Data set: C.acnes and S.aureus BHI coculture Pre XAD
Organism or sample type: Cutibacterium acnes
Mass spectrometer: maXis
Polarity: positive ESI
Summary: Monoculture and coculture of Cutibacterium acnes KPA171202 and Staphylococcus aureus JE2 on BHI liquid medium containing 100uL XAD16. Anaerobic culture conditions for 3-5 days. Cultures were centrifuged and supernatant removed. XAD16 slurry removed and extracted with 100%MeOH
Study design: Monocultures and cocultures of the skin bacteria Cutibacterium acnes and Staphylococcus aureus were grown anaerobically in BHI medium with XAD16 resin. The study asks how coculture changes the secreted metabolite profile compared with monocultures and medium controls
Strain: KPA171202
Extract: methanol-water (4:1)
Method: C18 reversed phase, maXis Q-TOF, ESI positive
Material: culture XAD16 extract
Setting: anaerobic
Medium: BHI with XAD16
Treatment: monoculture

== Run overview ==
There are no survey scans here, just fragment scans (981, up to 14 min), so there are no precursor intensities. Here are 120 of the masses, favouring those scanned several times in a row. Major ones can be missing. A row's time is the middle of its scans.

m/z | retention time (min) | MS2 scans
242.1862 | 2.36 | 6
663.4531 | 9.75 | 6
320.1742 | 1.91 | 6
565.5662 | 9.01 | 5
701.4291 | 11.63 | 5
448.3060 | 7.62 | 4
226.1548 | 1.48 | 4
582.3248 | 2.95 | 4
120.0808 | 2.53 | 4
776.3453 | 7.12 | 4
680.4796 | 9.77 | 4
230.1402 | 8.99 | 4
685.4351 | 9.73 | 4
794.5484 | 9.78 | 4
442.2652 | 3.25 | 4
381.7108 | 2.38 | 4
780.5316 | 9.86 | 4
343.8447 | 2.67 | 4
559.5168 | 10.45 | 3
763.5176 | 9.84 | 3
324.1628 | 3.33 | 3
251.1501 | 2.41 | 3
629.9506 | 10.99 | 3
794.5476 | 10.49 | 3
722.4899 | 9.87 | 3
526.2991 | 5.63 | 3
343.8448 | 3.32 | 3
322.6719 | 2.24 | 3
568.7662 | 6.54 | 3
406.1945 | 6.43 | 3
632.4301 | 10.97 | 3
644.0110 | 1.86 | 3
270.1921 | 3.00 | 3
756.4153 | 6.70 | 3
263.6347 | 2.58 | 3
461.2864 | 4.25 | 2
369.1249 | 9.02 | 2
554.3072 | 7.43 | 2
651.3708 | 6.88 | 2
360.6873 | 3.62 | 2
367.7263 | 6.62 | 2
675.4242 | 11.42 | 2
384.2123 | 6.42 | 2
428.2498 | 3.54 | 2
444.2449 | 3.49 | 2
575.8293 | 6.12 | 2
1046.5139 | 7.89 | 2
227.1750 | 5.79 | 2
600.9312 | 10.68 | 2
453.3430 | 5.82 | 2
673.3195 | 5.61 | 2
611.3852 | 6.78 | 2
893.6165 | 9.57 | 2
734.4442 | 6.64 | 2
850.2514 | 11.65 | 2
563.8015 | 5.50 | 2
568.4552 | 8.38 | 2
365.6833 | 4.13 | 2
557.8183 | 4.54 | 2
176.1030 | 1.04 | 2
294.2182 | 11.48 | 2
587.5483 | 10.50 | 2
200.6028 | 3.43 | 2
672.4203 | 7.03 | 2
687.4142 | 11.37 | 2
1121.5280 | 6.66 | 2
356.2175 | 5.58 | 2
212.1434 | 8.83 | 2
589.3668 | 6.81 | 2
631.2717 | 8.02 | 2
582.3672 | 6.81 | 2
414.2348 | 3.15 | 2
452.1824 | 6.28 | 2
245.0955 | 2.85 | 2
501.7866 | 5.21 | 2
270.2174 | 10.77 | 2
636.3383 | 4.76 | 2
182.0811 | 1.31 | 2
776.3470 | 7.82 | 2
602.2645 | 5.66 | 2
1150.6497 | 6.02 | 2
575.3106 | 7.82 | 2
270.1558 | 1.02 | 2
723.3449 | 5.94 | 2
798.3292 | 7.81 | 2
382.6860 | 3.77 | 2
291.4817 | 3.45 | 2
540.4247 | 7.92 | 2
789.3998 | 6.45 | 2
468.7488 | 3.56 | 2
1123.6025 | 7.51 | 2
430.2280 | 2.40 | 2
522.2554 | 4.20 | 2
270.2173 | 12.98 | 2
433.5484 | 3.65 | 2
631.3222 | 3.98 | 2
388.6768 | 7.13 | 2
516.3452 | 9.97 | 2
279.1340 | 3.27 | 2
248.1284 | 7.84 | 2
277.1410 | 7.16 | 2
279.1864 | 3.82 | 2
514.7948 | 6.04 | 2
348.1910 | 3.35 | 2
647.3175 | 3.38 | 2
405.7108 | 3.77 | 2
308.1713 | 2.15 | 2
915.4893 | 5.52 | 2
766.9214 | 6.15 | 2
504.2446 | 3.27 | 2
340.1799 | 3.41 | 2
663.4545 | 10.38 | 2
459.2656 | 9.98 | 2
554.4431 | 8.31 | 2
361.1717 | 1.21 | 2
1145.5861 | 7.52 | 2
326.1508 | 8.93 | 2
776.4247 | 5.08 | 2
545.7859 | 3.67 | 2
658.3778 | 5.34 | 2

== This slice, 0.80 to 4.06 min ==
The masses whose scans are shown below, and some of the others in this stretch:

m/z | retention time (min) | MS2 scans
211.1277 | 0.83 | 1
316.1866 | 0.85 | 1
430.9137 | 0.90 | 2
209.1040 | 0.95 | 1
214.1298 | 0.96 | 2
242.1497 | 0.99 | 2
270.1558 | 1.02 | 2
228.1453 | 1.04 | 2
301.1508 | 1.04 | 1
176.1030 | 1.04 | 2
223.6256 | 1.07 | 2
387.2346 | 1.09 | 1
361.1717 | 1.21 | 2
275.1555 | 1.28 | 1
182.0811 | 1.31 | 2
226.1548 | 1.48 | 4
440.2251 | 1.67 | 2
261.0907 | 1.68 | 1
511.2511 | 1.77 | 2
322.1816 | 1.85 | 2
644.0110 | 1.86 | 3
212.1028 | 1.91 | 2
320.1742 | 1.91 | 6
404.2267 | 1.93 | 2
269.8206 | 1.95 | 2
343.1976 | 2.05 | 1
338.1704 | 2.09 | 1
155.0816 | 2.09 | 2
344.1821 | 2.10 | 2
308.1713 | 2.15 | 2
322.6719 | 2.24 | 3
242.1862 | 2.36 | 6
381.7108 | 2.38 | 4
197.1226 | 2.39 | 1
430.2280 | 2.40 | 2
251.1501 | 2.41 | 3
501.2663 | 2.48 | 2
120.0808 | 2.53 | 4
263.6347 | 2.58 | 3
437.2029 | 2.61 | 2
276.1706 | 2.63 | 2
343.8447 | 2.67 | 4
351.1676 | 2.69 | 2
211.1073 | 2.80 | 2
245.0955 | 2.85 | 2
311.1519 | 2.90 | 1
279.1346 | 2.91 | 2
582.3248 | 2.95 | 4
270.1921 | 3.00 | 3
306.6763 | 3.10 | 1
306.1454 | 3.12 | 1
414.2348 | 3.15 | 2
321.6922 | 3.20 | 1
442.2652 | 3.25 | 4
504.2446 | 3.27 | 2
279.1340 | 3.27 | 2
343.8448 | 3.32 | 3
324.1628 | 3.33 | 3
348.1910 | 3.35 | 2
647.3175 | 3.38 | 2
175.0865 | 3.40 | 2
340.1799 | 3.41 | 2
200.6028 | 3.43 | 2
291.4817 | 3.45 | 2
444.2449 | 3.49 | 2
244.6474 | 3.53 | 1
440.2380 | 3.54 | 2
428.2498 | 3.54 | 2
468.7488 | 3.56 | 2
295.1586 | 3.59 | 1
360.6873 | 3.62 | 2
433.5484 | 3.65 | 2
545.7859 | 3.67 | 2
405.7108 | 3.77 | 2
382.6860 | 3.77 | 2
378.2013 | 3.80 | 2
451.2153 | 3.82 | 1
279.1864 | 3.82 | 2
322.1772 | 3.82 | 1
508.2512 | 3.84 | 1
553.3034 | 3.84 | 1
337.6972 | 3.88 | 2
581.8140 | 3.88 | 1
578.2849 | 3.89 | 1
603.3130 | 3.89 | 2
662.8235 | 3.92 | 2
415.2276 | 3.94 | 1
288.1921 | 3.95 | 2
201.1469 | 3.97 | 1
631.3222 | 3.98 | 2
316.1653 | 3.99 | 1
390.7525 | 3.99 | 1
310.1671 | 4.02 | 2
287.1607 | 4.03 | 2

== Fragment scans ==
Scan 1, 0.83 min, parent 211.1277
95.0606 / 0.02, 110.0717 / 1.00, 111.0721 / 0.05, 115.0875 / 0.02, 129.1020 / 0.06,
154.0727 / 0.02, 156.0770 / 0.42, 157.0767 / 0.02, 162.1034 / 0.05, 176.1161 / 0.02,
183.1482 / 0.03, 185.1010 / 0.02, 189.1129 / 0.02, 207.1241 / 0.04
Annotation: Not annotated.

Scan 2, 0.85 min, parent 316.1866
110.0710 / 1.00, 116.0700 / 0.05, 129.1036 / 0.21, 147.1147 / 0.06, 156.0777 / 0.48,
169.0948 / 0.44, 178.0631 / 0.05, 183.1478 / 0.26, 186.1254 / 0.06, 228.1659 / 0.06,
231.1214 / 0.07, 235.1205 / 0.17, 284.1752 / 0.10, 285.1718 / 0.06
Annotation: Small ions: 116.0700 C5H10NO2+, 110.0710 C5H8N3+. Commonly read as 110.0710 (histidine immonium), though other structures fit.

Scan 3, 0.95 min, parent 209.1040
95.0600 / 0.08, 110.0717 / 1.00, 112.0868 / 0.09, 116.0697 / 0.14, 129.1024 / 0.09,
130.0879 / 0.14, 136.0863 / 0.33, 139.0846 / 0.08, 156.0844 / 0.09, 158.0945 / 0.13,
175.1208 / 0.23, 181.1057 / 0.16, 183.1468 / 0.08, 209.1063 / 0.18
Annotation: Tentative composition C9H13N4O2+.
Fragment ions:
95.0600 C5H7N2+
110.0717 C5H8N3+
112.0868 C5H10N3+
116.0697 C5H10NO2+
136.0863 C7H10N3+

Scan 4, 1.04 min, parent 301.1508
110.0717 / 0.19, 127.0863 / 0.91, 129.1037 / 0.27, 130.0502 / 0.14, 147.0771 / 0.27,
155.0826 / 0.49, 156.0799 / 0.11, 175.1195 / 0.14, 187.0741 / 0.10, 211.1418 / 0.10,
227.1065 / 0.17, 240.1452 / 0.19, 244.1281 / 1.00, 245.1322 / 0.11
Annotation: Small ions: 130.0502 C5H8NO3+, 127.0863 C6H11N2O+.

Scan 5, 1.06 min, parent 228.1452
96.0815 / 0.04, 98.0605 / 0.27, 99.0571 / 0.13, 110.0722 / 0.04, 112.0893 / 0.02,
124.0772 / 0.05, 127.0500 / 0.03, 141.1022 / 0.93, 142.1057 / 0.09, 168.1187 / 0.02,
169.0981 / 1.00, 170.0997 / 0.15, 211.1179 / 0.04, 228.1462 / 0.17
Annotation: Tentative composition C9H18N5O2+. This spectrum alone may not be enough to confirm it.

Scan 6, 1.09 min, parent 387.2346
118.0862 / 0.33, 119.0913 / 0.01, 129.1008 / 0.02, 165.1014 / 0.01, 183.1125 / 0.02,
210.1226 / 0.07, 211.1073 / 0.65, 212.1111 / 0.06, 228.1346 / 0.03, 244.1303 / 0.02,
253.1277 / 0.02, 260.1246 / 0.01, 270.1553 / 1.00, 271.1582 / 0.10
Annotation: Small ions: 118.0862 C5H12NO2+.

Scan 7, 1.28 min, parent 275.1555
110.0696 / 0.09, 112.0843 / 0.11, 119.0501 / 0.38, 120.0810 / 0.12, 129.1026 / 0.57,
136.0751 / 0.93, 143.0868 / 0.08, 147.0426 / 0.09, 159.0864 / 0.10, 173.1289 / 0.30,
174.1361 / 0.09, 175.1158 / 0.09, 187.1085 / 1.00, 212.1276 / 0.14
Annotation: Small ions: 173.1289 C8H17N2O2+, 129.1026 C6H13N2O+.

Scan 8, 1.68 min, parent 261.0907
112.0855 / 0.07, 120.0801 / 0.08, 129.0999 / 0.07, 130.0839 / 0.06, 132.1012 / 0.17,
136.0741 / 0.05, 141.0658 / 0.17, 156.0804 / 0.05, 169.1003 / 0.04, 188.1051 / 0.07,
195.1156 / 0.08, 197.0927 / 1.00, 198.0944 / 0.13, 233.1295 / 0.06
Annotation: Small ions: 141.0658 C6H9N2O2+, 120.0801 C8H10N+.

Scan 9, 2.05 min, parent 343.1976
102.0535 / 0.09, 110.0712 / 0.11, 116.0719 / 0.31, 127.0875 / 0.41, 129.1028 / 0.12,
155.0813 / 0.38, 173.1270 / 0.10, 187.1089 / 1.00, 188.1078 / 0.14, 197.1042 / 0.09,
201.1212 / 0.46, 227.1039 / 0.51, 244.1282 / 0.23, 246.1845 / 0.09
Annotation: Small ions: 155.0813 C7H11N2O2+, 110.0712 C5H8N3+.

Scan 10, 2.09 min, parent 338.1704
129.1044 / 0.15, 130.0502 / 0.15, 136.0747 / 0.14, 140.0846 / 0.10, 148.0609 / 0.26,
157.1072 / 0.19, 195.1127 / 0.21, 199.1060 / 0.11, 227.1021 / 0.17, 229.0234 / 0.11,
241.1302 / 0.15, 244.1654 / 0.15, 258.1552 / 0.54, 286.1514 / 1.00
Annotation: Small ions: 130.0502 C5H8NO3+.

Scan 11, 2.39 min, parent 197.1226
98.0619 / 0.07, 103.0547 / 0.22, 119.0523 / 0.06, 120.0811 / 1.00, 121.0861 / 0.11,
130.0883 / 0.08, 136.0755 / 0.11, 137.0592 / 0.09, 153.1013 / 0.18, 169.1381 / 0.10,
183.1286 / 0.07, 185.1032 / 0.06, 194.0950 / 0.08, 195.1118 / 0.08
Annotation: Unassigned.

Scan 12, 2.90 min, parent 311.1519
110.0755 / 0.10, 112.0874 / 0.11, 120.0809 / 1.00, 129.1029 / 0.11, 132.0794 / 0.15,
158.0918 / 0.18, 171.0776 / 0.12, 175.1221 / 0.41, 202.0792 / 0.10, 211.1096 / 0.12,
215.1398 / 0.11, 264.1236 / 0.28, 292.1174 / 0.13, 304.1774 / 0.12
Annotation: Small ions: 158.0918 C6H12N3O2+, 120.0809 C8H10N+. Commonly read as 120.0809 (phenylalanine immonium), though other structures fit.

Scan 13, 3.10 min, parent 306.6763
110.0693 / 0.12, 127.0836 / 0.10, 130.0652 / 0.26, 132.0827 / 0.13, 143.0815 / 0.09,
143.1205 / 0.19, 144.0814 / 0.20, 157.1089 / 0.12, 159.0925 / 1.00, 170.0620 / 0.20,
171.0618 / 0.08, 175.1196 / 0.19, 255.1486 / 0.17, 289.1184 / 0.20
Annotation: Unassigned.

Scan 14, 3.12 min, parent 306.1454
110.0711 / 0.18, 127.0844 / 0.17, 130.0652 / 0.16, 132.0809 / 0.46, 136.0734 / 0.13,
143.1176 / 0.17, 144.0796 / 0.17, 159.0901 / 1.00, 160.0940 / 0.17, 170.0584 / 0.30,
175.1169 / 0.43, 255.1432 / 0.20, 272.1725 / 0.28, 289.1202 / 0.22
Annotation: Tentative composition C15H20N3O4+.

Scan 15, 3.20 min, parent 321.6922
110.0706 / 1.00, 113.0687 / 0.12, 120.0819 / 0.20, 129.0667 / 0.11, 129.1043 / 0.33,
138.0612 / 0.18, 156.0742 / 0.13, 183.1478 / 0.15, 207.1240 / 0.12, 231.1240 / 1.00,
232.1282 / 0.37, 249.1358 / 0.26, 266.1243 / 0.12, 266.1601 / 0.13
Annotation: Small ions: 110.0706 C5H8N3+. Commonly read as 110.0706 (histidine immonium), though other structures fit.

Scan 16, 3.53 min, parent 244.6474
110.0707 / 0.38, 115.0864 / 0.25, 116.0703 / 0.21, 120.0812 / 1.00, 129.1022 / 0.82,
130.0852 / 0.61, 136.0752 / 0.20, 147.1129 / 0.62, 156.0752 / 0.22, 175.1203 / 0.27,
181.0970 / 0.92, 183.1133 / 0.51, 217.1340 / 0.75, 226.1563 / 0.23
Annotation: No confident match or formula.

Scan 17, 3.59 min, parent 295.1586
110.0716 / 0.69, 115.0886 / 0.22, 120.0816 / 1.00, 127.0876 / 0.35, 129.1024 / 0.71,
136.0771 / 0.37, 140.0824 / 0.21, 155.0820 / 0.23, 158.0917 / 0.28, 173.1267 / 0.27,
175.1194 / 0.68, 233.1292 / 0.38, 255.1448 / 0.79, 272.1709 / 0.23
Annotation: Small ions: 158.0917 C6H12N3O2+, 129.1024 C6H13N2O+, 110.0716 C5H8N3+. Commonly read as 110.0716 (histidine immonium), though other structures fit.

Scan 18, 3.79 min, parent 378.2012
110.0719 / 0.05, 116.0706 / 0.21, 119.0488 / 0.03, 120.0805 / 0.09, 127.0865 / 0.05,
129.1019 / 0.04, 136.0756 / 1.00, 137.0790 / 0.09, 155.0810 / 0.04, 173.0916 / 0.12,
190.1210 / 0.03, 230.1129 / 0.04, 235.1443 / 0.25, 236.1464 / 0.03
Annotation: Likely Tyr-Val-Pro, CC(C)C(NC(=O)C(N)Cc1ccc(O)cc1)C(=O)N1CCCC1C(=O)O or a close isomer (C19H27N3O5, [M+H]+). Likely class: Carboxylic acids and derivatives.
Fragment ions:
110.0719 C5H8N3+
116.0706 C5H10NO2+
120.0805 C8H10N+
127.0865 C6H11N2O+
136.0756 C8H10NO+
155.0810 C7H11N2O2+
173.0916 C7H13N2O3+
230.1129 C9H16N3O4+
235.1443 C13H19N2O2+

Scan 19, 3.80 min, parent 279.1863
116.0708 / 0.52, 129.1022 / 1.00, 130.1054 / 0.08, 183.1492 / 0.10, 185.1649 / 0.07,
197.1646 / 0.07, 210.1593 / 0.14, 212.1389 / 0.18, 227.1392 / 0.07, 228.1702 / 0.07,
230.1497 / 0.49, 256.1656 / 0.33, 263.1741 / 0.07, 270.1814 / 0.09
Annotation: Small ions: 129.1022 C6H13N2O+, 116.0708 C5H10NO2+.

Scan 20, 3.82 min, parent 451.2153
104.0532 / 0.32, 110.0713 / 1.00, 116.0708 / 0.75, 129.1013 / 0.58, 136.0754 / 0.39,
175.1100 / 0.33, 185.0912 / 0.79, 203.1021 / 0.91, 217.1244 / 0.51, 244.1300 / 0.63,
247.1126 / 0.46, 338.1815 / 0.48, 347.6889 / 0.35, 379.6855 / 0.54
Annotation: Small ions: 136.0754 C8H10NO+, 116.0708 C5H10NO2+, 110.0713 C5H8N3+. Commonly read as 136.0754 (tyrosine immonium), 110.0713 (histidine immonium), though other structures fit.

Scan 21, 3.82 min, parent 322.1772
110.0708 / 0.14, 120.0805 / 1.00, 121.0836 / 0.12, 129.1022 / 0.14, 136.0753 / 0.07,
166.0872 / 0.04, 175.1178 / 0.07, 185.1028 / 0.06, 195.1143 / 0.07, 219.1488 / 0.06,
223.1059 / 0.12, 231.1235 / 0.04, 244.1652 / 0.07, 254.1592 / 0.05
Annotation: Small ions: 136.0753 C8H10NO+, 129.1022 C6H13N2O+, 120.0805 C8H10N+, 110.0708 C5H8N3+. Commonly read as 120.0805 (phenylalanine immonium), though other structures fit.

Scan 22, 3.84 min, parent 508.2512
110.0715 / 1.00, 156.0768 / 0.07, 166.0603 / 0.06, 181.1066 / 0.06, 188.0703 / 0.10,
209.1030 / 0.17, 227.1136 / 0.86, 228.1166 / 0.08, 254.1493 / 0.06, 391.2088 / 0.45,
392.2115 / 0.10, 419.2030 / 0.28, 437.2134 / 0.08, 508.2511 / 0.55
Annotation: Ion C22H34N7O7+, likely [M+H]+ of C22H33N7O7; structure open. Likely class: Polypeptides.
Fragment ions:
110.0715 C5H8N3+
156.0768 C6H10N3O2+
166.0603 C7H8N3O2+
181.1066 C7H17O5+
188.0703 C11H10NO2+
209.1030 C9H13N4O2+
227.1136 C9H15N4O3+
254.1493 C12H20N3O3+
391.2088 C18H27N6O4+
419.2030 C19H27N6O5+
437.2134 C19H29N6O6+
508.2511 C22H34N7O7+ precursor

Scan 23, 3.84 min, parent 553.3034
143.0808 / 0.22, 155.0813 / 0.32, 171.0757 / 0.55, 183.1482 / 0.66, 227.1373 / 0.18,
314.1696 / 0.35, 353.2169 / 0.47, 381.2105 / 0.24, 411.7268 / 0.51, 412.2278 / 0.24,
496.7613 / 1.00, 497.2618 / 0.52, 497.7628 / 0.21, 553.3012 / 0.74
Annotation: Small ions: 171.0757 C7H11N2O3+, 155.0813 C7H11N2O2+, 143.0808 C6H11N2O2+.

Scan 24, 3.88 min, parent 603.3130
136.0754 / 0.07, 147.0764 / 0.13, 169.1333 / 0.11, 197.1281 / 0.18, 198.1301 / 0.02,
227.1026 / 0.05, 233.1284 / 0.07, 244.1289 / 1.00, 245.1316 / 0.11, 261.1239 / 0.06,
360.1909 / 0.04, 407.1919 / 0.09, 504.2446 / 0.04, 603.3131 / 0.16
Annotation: Likely CC(C)C(N)C(=O)N1CCCC1C(=O)NC(Cc1ccc(O)cc1)C(=O)N1CCCC1C(=O)NC(CCC(N)=O)C(=O)O or a close isomer (C29H42N6O8, [M+H]+). Likely class: Polypeptides.
Fragment ions:
136.0754 C8H10NO+
147.0764 C5H11N2O3+
169.1333 C9H17N2O+
197.1281 C10H17N2O2+
227.1026 C10H15N2O4+
233.1284 C13H17N2O2+
244.1289 C10H18N3O4+
261.1239 C14H17N2O3+
360.1909 C19H26N3O4+
407.1919 C19H27N4O6+
504.2446 C24H34N5O7+
603.3131 C29H43N6O8+ precursor

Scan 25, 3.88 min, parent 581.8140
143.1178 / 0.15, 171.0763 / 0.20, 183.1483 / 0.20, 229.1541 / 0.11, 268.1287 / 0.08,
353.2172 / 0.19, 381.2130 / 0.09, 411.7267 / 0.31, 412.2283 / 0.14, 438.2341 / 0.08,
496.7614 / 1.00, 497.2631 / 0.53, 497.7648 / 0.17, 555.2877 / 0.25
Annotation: Small ions: 171.0763 C7H11N2O3+, 143.1178 C7H15N2O+.

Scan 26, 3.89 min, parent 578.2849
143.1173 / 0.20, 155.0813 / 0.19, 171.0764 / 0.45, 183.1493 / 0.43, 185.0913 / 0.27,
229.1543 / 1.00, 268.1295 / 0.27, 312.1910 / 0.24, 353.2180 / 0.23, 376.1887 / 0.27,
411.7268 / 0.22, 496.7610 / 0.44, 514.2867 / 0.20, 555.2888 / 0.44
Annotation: Ion C24H44N5O9S+, likely [M+H]+ of C24H43N5O9S; structure open. This scan alone may not settle the call.
Fragment ions:
143.1173 C7H15N2O+
155.0813 C7H11N2O2+
171.0764 C7H11N2O3+
183.1493 C10H19N2O+
185.0913 C8H13N2O3+
229.1543 C11H21N2O3+
268.1295 C12H18N3O4+
312.1910 C15H26N3O4+
353.2180 C17H29N4O4+
376.1887 C16H30N3O5S+
514.2867 C23H40N5O8+

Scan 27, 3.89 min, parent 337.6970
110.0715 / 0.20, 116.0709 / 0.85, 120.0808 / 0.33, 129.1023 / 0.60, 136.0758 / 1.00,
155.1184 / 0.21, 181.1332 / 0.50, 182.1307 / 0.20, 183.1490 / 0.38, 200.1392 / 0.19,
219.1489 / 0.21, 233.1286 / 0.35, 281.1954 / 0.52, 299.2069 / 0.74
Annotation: Small ions: 136.0758 C8H10NO+, 129.1023 C6H13N2O+, 120.0808 C8H10N+, 116.0709 C5H10NO2+, 110.0715 C5H8N3+. Commonly read as 136.0758 (tyrosine immonium), 120.0808 (phenylalanine immonium), 110.0715 (histidine immonium), though other structures fit.

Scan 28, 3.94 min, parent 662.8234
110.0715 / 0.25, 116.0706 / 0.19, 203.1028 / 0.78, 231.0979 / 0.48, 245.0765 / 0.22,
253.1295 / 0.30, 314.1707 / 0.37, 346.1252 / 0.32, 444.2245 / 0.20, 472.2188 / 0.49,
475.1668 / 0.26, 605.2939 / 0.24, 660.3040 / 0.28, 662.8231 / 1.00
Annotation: Small ions: 116.0706 C5H10NO2+, 110.0715 C5H8N3+. Commonly read as 110.0715 (histidine immonium), though other structures fit.

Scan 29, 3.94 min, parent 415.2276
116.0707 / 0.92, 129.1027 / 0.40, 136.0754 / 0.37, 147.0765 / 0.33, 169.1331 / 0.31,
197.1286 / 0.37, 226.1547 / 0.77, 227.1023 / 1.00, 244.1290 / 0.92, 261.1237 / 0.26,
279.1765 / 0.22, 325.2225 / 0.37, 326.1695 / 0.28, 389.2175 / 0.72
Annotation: Small ions: 169.1331 C9H17N2O+, 147.0765 C5H11N2O3+, 136.0754 C8H10NO+, 129.1027 C6H13N2O+, 116.0707 C5H10NO2+. Commonly read as 136.0754 (tyrosine immonium), though other structures fit.

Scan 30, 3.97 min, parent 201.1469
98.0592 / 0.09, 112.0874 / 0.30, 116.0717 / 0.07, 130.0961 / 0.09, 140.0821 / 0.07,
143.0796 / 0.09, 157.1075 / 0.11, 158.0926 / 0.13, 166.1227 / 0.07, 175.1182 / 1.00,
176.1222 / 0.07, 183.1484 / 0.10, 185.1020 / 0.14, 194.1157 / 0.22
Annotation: Small ions: 158.0926 C6H12N3O2+, 140.0821 C6H10N3O+.

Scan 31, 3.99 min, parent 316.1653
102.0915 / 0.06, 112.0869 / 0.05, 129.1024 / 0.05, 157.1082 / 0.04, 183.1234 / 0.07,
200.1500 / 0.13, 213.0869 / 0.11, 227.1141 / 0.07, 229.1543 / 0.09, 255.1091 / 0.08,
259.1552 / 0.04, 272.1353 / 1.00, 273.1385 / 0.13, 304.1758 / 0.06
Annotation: Small ions: 129.1024 C6H13N2O+, 102.0915 C5H12NO+.

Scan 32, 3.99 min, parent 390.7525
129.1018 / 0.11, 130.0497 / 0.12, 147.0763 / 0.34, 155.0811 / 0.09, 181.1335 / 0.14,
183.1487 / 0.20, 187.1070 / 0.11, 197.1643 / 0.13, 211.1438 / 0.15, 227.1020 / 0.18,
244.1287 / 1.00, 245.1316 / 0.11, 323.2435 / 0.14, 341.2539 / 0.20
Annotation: Small ions: 155.0811 C7H11N2O2+, 147.0763 C5H11N2O3+, 130.0497 C5H8NO3+, 129.1018 C6H13N2O+.

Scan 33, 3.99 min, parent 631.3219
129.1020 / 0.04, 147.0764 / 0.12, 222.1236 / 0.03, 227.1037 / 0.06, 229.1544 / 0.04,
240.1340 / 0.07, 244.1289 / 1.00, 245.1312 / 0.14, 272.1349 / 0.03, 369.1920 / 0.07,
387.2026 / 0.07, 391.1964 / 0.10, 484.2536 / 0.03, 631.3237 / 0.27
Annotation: Ion C26H47N8O8S+, likely [M+H]+ of C26H46N8O8S; structure open. This scan alone may not settle the call.
Fragment ions:
147.0764 C5H11N2O3+
240.1340 C11H18N3O3+
244.1289 C10H18N3O4+
369.1920 C12H29N6O5S+
631.3237 C26H47N8O8S+ precursor

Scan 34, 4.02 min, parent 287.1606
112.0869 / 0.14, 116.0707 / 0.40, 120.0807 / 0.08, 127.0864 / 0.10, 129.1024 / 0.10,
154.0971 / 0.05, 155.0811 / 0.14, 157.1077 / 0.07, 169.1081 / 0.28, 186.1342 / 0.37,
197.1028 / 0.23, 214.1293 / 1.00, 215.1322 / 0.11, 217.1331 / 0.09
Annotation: Small ions: 169.1081 C7H13N4O+, 155.0811 C7H11N2O2+, 129.1024 C6H13N2O+, 127.0864 C6H11N2O+, 120.0807 C8H10N+, 116.0707 C5H10NO2+, 112.0869 C5H10N3+.

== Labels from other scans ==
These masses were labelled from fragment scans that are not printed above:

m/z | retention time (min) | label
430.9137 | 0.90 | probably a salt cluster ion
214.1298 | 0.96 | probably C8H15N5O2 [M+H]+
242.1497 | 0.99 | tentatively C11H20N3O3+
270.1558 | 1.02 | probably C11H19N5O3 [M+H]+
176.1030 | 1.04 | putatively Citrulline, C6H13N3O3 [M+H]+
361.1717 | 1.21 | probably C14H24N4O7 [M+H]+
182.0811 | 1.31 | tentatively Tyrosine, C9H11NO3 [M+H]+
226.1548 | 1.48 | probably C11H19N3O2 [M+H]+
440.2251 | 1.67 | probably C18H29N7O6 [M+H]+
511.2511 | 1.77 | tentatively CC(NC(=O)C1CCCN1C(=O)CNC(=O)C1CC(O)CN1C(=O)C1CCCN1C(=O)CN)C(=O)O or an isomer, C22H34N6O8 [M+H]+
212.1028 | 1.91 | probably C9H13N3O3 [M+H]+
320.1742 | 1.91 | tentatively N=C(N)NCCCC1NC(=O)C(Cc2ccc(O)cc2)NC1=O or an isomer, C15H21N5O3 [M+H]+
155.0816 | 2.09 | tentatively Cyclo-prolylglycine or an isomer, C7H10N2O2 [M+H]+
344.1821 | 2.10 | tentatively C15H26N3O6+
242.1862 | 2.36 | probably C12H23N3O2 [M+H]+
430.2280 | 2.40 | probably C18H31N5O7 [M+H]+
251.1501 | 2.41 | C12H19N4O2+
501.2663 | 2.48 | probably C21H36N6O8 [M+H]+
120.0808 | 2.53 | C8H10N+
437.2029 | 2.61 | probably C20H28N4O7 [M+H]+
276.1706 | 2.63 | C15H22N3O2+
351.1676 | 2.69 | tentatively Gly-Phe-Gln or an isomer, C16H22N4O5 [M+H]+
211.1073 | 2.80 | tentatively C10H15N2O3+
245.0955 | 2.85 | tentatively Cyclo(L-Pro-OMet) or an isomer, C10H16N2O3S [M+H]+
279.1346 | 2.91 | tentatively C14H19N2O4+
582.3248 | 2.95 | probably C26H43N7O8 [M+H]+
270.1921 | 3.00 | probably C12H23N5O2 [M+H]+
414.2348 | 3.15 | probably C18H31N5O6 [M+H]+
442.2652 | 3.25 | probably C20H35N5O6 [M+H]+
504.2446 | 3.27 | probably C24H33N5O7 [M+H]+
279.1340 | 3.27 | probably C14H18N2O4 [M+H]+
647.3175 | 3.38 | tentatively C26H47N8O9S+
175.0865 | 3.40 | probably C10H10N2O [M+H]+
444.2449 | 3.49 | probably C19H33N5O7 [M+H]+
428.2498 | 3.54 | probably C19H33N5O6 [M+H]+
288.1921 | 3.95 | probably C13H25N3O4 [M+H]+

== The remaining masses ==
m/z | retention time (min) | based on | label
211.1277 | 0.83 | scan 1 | unassigned
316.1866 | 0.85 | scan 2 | unassigned
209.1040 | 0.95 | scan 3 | tentatively C9H13N4O2+
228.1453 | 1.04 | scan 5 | tentatively C9H18N5O2+
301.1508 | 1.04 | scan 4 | unassigned
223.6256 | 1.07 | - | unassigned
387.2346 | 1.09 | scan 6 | unassigned
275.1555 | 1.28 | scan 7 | unassigned
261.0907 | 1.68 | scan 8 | unassigned
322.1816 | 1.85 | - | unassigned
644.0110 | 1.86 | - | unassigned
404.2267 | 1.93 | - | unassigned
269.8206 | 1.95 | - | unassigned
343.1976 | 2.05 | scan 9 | unassigned
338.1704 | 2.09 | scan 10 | unassigned
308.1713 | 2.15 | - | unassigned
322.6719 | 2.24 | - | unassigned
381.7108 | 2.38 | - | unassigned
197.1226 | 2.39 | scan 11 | unassigned
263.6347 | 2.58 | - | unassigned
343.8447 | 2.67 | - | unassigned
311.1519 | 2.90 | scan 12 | unassigned
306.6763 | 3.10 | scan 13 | unassigned
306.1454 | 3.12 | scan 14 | tentatively C15H20N3O4+
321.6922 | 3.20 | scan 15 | unassigned
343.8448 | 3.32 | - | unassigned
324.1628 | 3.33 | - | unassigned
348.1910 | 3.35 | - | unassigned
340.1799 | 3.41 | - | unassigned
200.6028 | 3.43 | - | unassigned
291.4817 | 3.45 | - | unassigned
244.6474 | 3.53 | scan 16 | unassigned
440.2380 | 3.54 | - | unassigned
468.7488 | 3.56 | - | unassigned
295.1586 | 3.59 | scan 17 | unassigned
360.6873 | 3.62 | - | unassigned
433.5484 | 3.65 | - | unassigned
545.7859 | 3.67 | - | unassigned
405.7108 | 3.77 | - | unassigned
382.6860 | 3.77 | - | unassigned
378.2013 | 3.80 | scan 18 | likely Tyr-Val-Pro or an isomer, C19H27N3O5 [M+H]+
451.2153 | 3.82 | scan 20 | unassigned
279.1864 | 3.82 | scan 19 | unassigned
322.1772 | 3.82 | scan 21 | unassigned
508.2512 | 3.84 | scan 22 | probably C22H33N7O7 [M+H]+
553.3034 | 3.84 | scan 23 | unassigned
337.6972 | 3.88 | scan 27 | unassigned
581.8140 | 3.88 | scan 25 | unassigned
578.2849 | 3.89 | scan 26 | probably C24H43N5O9S [M+H]+
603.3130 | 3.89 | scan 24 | likely CC(C)C(N)C(=O)N1CCCC1C(=O)NC(Cc1ccc(O)cc1)C(=O)N1CCCC1C(=O)NC(CCC(N)=O)C(=O)O or an isomer, C29H42N6O8 [M+H]+
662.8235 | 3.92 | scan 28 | unassigned
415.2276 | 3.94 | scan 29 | unassigned
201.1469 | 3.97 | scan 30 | unassigned
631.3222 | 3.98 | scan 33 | probably C26H46N8O8S [M+H]+
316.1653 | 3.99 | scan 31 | unassigned
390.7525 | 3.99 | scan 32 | unassigned
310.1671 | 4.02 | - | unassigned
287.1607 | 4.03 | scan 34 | unassigned